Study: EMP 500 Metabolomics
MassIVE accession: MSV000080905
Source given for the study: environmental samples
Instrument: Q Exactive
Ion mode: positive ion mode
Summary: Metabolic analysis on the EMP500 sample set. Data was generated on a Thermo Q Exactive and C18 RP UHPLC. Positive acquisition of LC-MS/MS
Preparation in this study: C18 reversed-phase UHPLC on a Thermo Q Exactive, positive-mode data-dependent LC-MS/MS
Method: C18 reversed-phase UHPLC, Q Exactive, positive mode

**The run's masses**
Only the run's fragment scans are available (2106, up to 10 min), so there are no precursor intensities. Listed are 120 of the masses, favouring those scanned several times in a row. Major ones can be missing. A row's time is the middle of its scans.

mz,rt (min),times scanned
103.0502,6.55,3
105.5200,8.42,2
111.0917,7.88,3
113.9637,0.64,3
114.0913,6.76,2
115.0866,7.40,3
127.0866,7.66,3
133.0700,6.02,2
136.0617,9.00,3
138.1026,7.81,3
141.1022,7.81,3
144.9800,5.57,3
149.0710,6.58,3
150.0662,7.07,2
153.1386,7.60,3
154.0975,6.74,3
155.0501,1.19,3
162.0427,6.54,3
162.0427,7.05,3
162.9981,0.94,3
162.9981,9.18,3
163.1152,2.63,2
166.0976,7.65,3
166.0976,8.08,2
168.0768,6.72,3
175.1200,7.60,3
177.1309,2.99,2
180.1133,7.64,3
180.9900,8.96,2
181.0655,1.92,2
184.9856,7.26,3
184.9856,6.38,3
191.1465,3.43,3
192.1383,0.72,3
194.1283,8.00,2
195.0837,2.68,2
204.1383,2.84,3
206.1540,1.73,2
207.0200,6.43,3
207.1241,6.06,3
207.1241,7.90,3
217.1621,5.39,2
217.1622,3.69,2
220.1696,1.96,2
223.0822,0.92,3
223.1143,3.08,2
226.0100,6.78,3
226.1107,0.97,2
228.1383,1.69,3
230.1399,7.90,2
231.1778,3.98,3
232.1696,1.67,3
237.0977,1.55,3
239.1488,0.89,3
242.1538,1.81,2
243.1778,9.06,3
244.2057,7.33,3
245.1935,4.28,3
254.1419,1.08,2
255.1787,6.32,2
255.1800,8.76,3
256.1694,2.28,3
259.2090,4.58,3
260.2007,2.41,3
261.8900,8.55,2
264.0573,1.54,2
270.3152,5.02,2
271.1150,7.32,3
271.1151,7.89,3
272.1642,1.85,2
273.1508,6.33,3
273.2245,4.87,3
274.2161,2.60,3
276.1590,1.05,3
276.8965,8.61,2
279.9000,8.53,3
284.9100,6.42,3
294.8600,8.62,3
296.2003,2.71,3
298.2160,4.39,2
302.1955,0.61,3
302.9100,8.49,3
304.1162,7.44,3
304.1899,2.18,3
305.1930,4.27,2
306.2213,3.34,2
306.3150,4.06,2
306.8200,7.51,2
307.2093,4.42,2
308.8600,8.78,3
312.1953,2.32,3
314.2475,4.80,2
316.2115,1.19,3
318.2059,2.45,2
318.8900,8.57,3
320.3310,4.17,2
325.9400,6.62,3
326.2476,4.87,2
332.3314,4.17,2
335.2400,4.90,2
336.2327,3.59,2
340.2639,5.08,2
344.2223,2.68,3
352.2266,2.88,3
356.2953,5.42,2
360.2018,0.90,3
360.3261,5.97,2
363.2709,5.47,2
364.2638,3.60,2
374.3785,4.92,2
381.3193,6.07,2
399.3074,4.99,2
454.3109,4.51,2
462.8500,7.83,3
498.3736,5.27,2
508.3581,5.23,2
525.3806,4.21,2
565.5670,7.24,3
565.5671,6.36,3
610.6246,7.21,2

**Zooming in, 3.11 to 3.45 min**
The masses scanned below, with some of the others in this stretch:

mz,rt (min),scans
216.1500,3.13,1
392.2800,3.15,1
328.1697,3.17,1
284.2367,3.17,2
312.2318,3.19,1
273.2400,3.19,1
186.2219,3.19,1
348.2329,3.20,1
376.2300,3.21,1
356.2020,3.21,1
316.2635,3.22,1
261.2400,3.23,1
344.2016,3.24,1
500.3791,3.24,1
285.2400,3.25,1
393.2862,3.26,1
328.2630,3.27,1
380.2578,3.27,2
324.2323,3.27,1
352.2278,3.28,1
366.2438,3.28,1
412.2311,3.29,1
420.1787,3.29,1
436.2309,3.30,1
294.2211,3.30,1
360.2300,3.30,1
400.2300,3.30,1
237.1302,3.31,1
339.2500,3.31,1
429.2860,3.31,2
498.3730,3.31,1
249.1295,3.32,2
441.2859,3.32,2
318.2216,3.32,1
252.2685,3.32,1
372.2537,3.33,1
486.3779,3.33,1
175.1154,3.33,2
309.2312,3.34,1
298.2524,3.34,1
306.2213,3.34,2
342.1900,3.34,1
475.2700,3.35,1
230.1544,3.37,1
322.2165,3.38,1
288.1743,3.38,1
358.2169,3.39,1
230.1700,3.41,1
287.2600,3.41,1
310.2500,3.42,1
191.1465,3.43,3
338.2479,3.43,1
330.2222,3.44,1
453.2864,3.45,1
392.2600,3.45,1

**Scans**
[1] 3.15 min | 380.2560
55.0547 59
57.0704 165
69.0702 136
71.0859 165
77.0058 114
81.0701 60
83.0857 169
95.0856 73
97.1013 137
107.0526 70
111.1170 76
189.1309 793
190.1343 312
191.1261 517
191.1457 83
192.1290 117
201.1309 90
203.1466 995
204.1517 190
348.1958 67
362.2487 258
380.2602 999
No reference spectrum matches. No confident formula. Low-mass fragments fit 111.1170 C8H15+, 97.1013 C7H13+, 95.0856 C7H11+, 83.0857 C6H11+, 81.0701 C6H9+, 71.0859 C5H11+, 69.0702 C5H9+, 57.0704 C4H9+, 55.0547 C4H7+.

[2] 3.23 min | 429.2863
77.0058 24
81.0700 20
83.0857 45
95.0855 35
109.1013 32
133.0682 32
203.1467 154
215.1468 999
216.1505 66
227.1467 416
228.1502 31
The ion at 215.1468 would be the monomer if this is a proton-bound dimer. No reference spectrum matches. Tentative formulas, best first: C24H45O2S2+, score 0.13.

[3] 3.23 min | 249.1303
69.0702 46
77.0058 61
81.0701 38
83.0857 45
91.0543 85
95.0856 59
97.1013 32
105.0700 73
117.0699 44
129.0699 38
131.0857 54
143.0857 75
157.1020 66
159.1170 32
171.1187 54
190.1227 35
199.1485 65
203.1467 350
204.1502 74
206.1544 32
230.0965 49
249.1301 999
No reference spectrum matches. No confident formula. Low-mass fragments fit 159.1170 C12H15+, 157.1020 C12H13+, 143.0857 C11H11+, 131.0857 C10H11+, 129.0699 C10H9+, 117.0699 C9H9+, 105.0700 C8H9+, 97.1013 C7H13+, 95.0856 C7H11+, 91.0543 C7H7+, 83.0857 C6H11+, 81.0701 C6H9+, 69.0702 C5H9+. Possible markers: 91.0543 (benzyl or tropylium).

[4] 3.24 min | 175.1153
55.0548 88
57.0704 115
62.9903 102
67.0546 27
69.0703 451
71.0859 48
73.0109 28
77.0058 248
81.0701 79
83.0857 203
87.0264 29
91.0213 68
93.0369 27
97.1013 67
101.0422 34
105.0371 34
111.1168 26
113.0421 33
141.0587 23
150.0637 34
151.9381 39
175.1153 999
C9H19OS+; most likely C9H18OS as [M+H]+. No structure assigned. (p = 0.77).
Peak formulas, by exact mass: 175.1153 = precursor; 113.0421 = C6H9S+; 111.1168 = C8H15+ (CH4OS lost); 105.0371 = C4H9OS+ (C5H10 lost); 101.0422 = C5H9S+ (C4H10O lost); 97.1013 = C7H13+ (C2H6OS lost); 93.0369 = C3H9OS+ (C6H10 lost); 91.0213 = C3H7OS+ (C6H12 lost); 87.0264 = C4H7S+ (C5H12O lost); 83.0857 = C6H11+ (C3H8OS lost); 81.0701 = C6H9+; 77.0058 = C2H5OS+ (C7H14 lost); 73.0109 = C3H5S+; 71.0859 = C5H11+; 69.0703 = C5H9+; 67.0546 = C5H7+; 62.9903 = CH3OS+; 57.0704 = C4H9+; 55.0548 = C4H7+

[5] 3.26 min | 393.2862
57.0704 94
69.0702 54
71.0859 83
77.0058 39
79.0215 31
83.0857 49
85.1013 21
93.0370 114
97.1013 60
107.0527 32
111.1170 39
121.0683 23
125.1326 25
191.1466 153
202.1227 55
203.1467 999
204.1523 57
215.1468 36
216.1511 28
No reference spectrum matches. No confident formula. Low-mass fragments fit 97.1013 C7H13+, 71.0859 C5H11+, 69.0702 C5H9+, 57.0704 C4H9+.

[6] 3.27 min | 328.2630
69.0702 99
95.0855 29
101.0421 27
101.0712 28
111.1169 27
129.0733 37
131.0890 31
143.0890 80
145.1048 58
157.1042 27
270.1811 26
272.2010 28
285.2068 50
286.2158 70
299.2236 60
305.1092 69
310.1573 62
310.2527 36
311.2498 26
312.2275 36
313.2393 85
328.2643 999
Ion formula probably C22H34NO+.

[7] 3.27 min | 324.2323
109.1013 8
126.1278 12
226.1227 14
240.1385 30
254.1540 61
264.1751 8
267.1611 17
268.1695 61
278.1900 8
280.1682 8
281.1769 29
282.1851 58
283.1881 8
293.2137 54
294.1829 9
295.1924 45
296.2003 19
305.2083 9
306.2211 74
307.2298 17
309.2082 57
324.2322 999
Ion formula C22H30NO+; adduct and structure open. (p = 0.99).
Peak formulas, by exact mass: 324.2322 = precursor; 309.2082 = C21H27NO+•; 307.2298 = C22H29N+•; 306.2211 = C22H28N+ (H2O lost); 296.2003 = C20H26NO+ (C2H4 lost); 295.1924 = C20H25NO+•; 293.2137 = C21H27N+•; 282.1851 = C19H24NO+ (C3H6 lost); 281.1769 = C19H23NO+•; 278.1900 = C20H24N+ (C2H6O lost); 268.1695 = C18H22NO+ (C4H8 lost); 267.1611 = C18H21NO+•; 264.1751 = C19H22N+ (C3H8O lost); 254.1540 = C17H20NO+ (C5H10 lost); 240.1385 = C16H18NO+ (C6H12 lost); 226.1227 = C15H16NO+ (C7H14 lost); 126.1278 = C8H16N+; 109.1013 = C8H13+

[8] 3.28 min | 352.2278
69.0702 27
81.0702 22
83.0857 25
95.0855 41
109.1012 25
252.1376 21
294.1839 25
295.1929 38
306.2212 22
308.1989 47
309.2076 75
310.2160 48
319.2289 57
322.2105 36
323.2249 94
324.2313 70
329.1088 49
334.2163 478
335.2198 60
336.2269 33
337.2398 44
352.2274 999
C23H30NO2+; most likely C23H29NO2 as [M+H]+. No structure assigned. (p = 0.72).
Peak formulas, by exact mass: 352.2274 = precursor; 334.2163 = C23H28NO+ (H2O lost); 324.2313 = C22H30NO+ (CO lost); 323.2249 = C22H29NO+•; 310.2160 = C21H28NO+ (C2H2O lost); 309.2076 = C21H27NO+•; 306.2212 = C22H28N+ (CH2O2 lost); 294.1839 = C20H24NO+ (C3H6O lost); 252.1376 = C17H18NO+; 109.1012 = C8H13+; 95.0855 = C7H11+; 83.0857 = C6H11+; 81.0702 = C6H9+; 69.0702 = C5H9+

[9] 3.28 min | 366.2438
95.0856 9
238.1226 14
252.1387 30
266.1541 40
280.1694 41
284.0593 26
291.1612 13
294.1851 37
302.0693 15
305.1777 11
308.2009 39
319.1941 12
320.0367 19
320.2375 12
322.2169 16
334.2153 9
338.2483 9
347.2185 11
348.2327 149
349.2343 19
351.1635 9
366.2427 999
Ion formula probably C24H32NO2+. (p = 0.66).
Peak formulas, by exact mass: 366.2427 = precursor; 348.2327 = C24H30NO+ (H2O lost); 338.2483 = C23H32NO+ (CO lost); 334.2153 = C23H28NO+ (CH4O lost); 322.2169 = C22H28NO+ (C2H4O lost); 320.2375 = C23H30N+ (CH2O2 lost); 308.2009 = C21H26NO+ (C3H6O lost); 294.1851 = C20H24NO+ (C4H8O lost); 280.1694 = C19H22NO+ (C5H10O lost); 266.1541 = C18H20NO+; 252.1387 = C17H18NO+; 238.1226 = C16H16NO+; 95.0856 = C7H11+

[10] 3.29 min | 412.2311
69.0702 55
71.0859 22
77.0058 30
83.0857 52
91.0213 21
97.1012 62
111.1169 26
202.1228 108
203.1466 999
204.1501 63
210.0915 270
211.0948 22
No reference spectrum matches. Tentative formulas, best first: C25H34NO2S+, score 0.87. The first would be C25H33NO2S as [M+H]+. Assuming C25H34NO2S+: fragments: 210.0915 C14H12NO+, 203.1466 C11H23OS+, 202.1228 C13H16NO+, 97.1012 C7H13+, 83.0857 C6H11+, 69.0702 C5H9+.

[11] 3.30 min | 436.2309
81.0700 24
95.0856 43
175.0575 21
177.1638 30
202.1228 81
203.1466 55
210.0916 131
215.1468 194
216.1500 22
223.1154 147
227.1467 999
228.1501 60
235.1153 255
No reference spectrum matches. Tentative formulas, best first: C27H34NO2S+, score 0.21.

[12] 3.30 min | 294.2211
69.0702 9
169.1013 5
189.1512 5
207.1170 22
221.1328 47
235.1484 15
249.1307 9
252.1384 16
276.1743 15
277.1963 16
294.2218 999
C21H28N+; most likely C21H27N as [M+H]+. No structure assigned. (p = 0.91).
Peak formulas, by exact mass: 294.2218 = precursor; 277.1963 = C21H25+ (NH3 lost); 235.1484 = C18H19+ (C3H9N lost); 221.1328 = C17H17+ (C4H11N lost); 207.1170 = C16H15+ (C5H13N lost); 189.1512 = C13H19N+•; 169.1013 = C13H13+; 69.0702 = C5H9+

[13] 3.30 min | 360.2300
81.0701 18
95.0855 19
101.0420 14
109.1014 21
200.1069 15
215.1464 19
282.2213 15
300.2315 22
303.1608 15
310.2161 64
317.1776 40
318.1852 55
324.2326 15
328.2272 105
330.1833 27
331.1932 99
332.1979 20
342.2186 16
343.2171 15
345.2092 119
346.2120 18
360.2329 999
Ion formula probably C25H30NO+. (p = 0.61).
Peak formulas, by exact mass: 360.2329 = precursor; 345.2092 = C24H27NO+•; 331.1932 = C23H25NO+•; 318.1852 = C22H24NO+ (C3H6 lost); 317.1776 = C22H23NO+•; 310.2161 = C21H28NO+ (C4H2 lost); 303.1608 = C21H21NO+•; 200.1069 = C13H14NO+; 109.1014 = C8H13+; 95.0855 = C7H11+; 81.0701 = C6H9+

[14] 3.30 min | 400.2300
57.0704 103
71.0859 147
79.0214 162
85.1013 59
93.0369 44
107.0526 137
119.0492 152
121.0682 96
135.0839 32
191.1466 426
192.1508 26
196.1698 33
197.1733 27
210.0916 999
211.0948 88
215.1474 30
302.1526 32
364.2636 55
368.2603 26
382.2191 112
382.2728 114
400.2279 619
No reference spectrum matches. Tentative formulas, best first: C24H34NO2S+, score 0.83. The first would be C24H33NO2S as [M+H]+. Assuming C24H34NO2S+: assigned product ions: 382.2191 C24H32NOS+, 210.0916 C14H12NO+, 191.1466 C10H23OS+, 121.0682 C5H13OS+, 119.0492 C8H7O+, 107.0526 C4H11OS+, 93.0369 C3H9OS+, 85.1013 C6H13+, 79.0214 C2H7OS+, 71.0859 C5H11+, 57.0704 C4H9+. Mass differences fit H2O to 382.2191.

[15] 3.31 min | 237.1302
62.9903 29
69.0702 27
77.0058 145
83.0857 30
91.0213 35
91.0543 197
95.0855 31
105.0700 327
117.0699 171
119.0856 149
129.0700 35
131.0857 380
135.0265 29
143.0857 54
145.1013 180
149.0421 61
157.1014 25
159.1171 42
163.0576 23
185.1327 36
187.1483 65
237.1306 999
C14H21OS+; most likely C14H20OS as [M+H]+. No structure assigned. (p = 0.96).
Peak formulas, by exact mass: 237.1306 = precursor; 187.1483 = C14H19+ (H2OS lost); 185.1327 = C14H17+; 163.0576 = C10H11S+ (C4H10O lost); 159.1171 = C12H15+ (C2H6OS lost); 157.1014 = C12H13+; 149.0421 = C9H9S+ (C5H12O lost); 145.1013 = C11H13+ (C3H8OS lost); 143.0857 = C11H11+; 135.0265 = C8H7S+; 131.0857 = C10H11+; 129.0700 = C10H9+; 119.0856 = C9H11+; 117.0699 = C9H9+; 105.0700 = C8H9+; 95.0855 = C7H11+; 91.0543 = C7H7+; 91.0213 = C3H7OS+; 83.0857 = C6H11+; 77.0058 = C2H5OS+; 69.0702 = C5H9+; 62.9903 = CH3OS+

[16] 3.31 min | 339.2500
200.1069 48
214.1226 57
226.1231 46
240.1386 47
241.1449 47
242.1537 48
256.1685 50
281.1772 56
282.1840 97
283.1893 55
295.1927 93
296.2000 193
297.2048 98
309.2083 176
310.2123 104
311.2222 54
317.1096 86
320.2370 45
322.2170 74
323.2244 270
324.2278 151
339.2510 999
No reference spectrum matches. No confident formula.

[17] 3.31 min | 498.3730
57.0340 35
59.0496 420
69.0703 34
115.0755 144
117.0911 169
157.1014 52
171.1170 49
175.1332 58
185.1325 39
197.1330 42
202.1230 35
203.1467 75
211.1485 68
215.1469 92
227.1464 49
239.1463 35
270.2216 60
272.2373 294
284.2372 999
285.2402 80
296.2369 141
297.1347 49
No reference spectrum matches. No confident formula. Low-mass fragments fit 157.1014 C12H13+, 59.0496 C3H7O+.

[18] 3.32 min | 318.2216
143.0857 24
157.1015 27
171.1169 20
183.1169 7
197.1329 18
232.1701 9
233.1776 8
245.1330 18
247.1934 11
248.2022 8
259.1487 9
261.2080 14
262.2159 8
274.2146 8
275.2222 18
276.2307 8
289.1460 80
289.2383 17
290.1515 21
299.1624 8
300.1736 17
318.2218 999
Ion formula C23H28N+; adduct and structure open. This ion alone may not settle the call.

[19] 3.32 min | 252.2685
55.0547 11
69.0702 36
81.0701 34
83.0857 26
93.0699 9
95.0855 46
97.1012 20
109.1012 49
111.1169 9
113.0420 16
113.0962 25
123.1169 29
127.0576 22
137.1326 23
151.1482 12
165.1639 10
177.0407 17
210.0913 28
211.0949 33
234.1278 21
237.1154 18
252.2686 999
Ion formula probably C17H34N+. (p = 0.81).
Peak formulas, by exact mass: 252.2686 = precursor; 165.1639 = C12H21+ (C5H13N lost); 151.1482 = C11H19+; 137.1326 = C10H17+; 123.1169 = C9H15+; 111.1169 = C8H15+; 109.1012 = C8H13+; 97.1012 = C7H13+; 95.0855 = C7H11+; 93.0699 = C7H9+; 83.0857 = C6H11+; 81.0701 = C6H9+; 69.0702 = C5H9+; 55.0547 = C4H7+

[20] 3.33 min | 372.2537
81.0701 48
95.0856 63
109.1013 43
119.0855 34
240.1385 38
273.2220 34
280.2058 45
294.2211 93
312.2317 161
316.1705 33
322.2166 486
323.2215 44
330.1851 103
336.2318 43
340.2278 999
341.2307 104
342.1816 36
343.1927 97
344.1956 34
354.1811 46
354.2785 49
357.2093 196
Ion formula C23H34NO3+; adduct and structure open. (p = 0.97).
Peak formulas, by exact mass: 340.2278 = C22H30NO2+ (CH4O lost); 336.2318 = C23H30NO+ (2 H2O lost); 322.2166 = C22H28NO+; 312.2317 = C21H30NO+ (C2H4O2 lost); 294.2211 = C21H28N+ (C2H6O3 lost); 280.2058 = C20H26N+ (C3H8O3 lost); 109.1013 = C8H13+; 95.0856 = C7H11+; 81.0701 = C6H9+

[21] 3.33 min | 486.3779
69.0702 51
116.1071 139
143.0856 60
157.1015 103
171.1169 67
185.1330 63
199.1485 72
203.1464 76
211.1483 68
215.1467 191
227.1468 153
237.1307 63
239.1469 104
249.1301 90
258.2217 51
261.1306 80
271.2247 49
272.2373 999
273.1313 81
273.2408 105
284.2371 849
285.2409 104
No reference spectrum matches. Tentative formulas, best first: C31H52NOS+, score 0.23. Low-mass fragments fit 171.1169 C13H15+, 157.1015 C12H13+, 143.0856 C11H11+, 69.0702 C5H9+.

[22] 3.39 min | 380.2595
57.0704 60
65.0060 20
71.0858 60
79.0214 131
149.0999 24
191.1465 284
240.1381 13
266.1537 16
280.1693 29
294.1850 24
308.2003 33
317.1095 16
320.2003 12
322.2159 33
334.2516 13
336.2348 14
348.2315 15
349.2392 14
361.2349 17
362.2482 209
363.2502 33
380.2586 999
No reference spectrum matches. No confident formula. Mass differences fit H2O to 362.2482. Low-mass fragments fit 71.0858 C5H11+, 57.0704 C4H9+.

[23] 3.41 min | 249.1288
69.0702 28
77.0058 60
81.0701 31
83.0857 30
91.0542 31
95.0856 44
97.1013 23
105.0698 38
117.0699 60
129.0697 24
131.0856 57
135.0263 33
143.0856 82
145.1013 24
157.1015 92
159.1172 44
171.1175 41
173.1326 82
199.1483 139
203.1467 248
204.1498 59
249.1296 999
Ion formula C13H22NaOS+; adduct and structure open. This ion alone may not settle the call.

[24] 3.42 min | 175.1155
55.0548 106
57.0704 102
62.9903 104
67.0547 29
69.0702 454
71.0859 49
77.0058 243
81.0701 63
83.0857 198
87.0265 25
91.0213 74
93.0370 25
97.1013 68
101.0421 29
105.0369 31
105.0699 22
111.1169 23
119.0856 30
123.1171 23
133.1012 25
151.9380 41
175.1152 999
C9H19OS+; most likely C9H18OS as [M+H]+. No structure assigned. (p = 0.77).
Peak formulas, by exact mass: 175.1152 = precursor; 123.1171 = C9H15+; 111.1169 = C8H15+ (CH4OS lost); 105.0369 = C4H9OS+ (C5H10 lost); 101.0421 = C5H9S+ (C4H10O lost); 97.1013 = C7H13+ (C2H6OS lost); 93.0370 = C3H9OS+ (C6H10 lost); 91.0213 = C3H7OS+ (C6H12 lost); 87.0265 = C4H7S+ (C5H12O lost); 83.0857 = C6H11+ (C3H8OS lost); 81.0701 = C6H9+; 77.0058 = C2H5OS+ (C7H14 lost); 71.0859 = C5H11+; 69.0702 = C5H9+; 67.0547 = C5H7+; 62.9903 = CH3OS+; 57.0704 = C4H9+; 55.0548 = C4H7+

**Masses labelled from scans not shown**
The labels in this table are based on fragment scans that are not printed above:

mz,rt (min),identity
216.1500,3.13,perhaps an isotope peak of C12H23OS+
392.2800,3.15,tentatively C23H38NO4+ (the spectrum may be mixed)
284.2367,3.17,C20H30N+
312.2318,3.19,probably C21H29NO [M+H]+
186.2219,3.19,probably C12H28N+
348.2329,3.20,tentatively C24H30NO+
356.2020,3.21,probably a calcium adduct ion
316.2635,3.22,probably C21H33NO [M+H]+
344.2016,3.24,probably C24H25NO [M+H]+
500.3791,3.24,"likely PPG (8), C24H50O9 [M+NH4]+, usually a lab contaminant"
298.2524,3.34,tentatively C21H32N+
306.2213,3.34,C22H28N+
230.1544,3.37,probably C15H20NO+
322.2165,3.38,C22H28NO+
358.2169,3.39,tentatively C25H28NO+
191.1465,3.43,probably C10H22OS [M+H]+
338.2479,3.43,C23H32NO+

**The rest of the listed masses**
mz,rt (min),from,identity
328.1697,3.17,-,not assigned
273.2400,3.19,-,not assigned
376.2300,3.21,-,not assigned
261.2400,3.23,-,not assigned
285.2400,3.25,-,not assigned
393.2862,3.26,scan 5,not assigned
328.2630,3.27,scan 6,tentatively C22H34NO+
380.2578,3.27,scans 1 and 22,not assigned
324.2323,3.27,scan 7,C22H30NO+
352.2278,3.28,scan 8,probably C23H29NO2 [M+H]+
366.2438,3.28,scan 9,tentatively C24H32NO2+
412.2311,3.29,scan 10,not assigned
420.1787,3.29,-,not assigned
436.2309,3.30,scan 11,not assigned
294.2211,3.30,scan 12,probably C21H27N [M+H]+
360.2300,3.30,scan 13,tentatively C25H30NO+
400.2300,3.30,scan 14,not assigned
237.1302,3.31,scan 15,probably C14H20OS [M+H]+
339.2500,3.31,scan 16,not assigned
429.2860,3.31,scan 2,not assigned
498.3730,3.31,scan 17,not assigned
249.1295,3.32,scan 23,probably C13H22NaOS+
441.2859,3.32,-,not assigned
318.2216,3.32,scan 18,probably C23H28N+
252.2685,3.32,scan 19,tentatively C17H34N+
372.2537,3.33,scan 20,C23H34NO3+
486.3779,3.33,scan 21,not assigned
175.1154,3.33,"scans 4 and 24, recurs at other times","probably C9H18OS [M+H]+ (perhaps background, or a peak's tail)"
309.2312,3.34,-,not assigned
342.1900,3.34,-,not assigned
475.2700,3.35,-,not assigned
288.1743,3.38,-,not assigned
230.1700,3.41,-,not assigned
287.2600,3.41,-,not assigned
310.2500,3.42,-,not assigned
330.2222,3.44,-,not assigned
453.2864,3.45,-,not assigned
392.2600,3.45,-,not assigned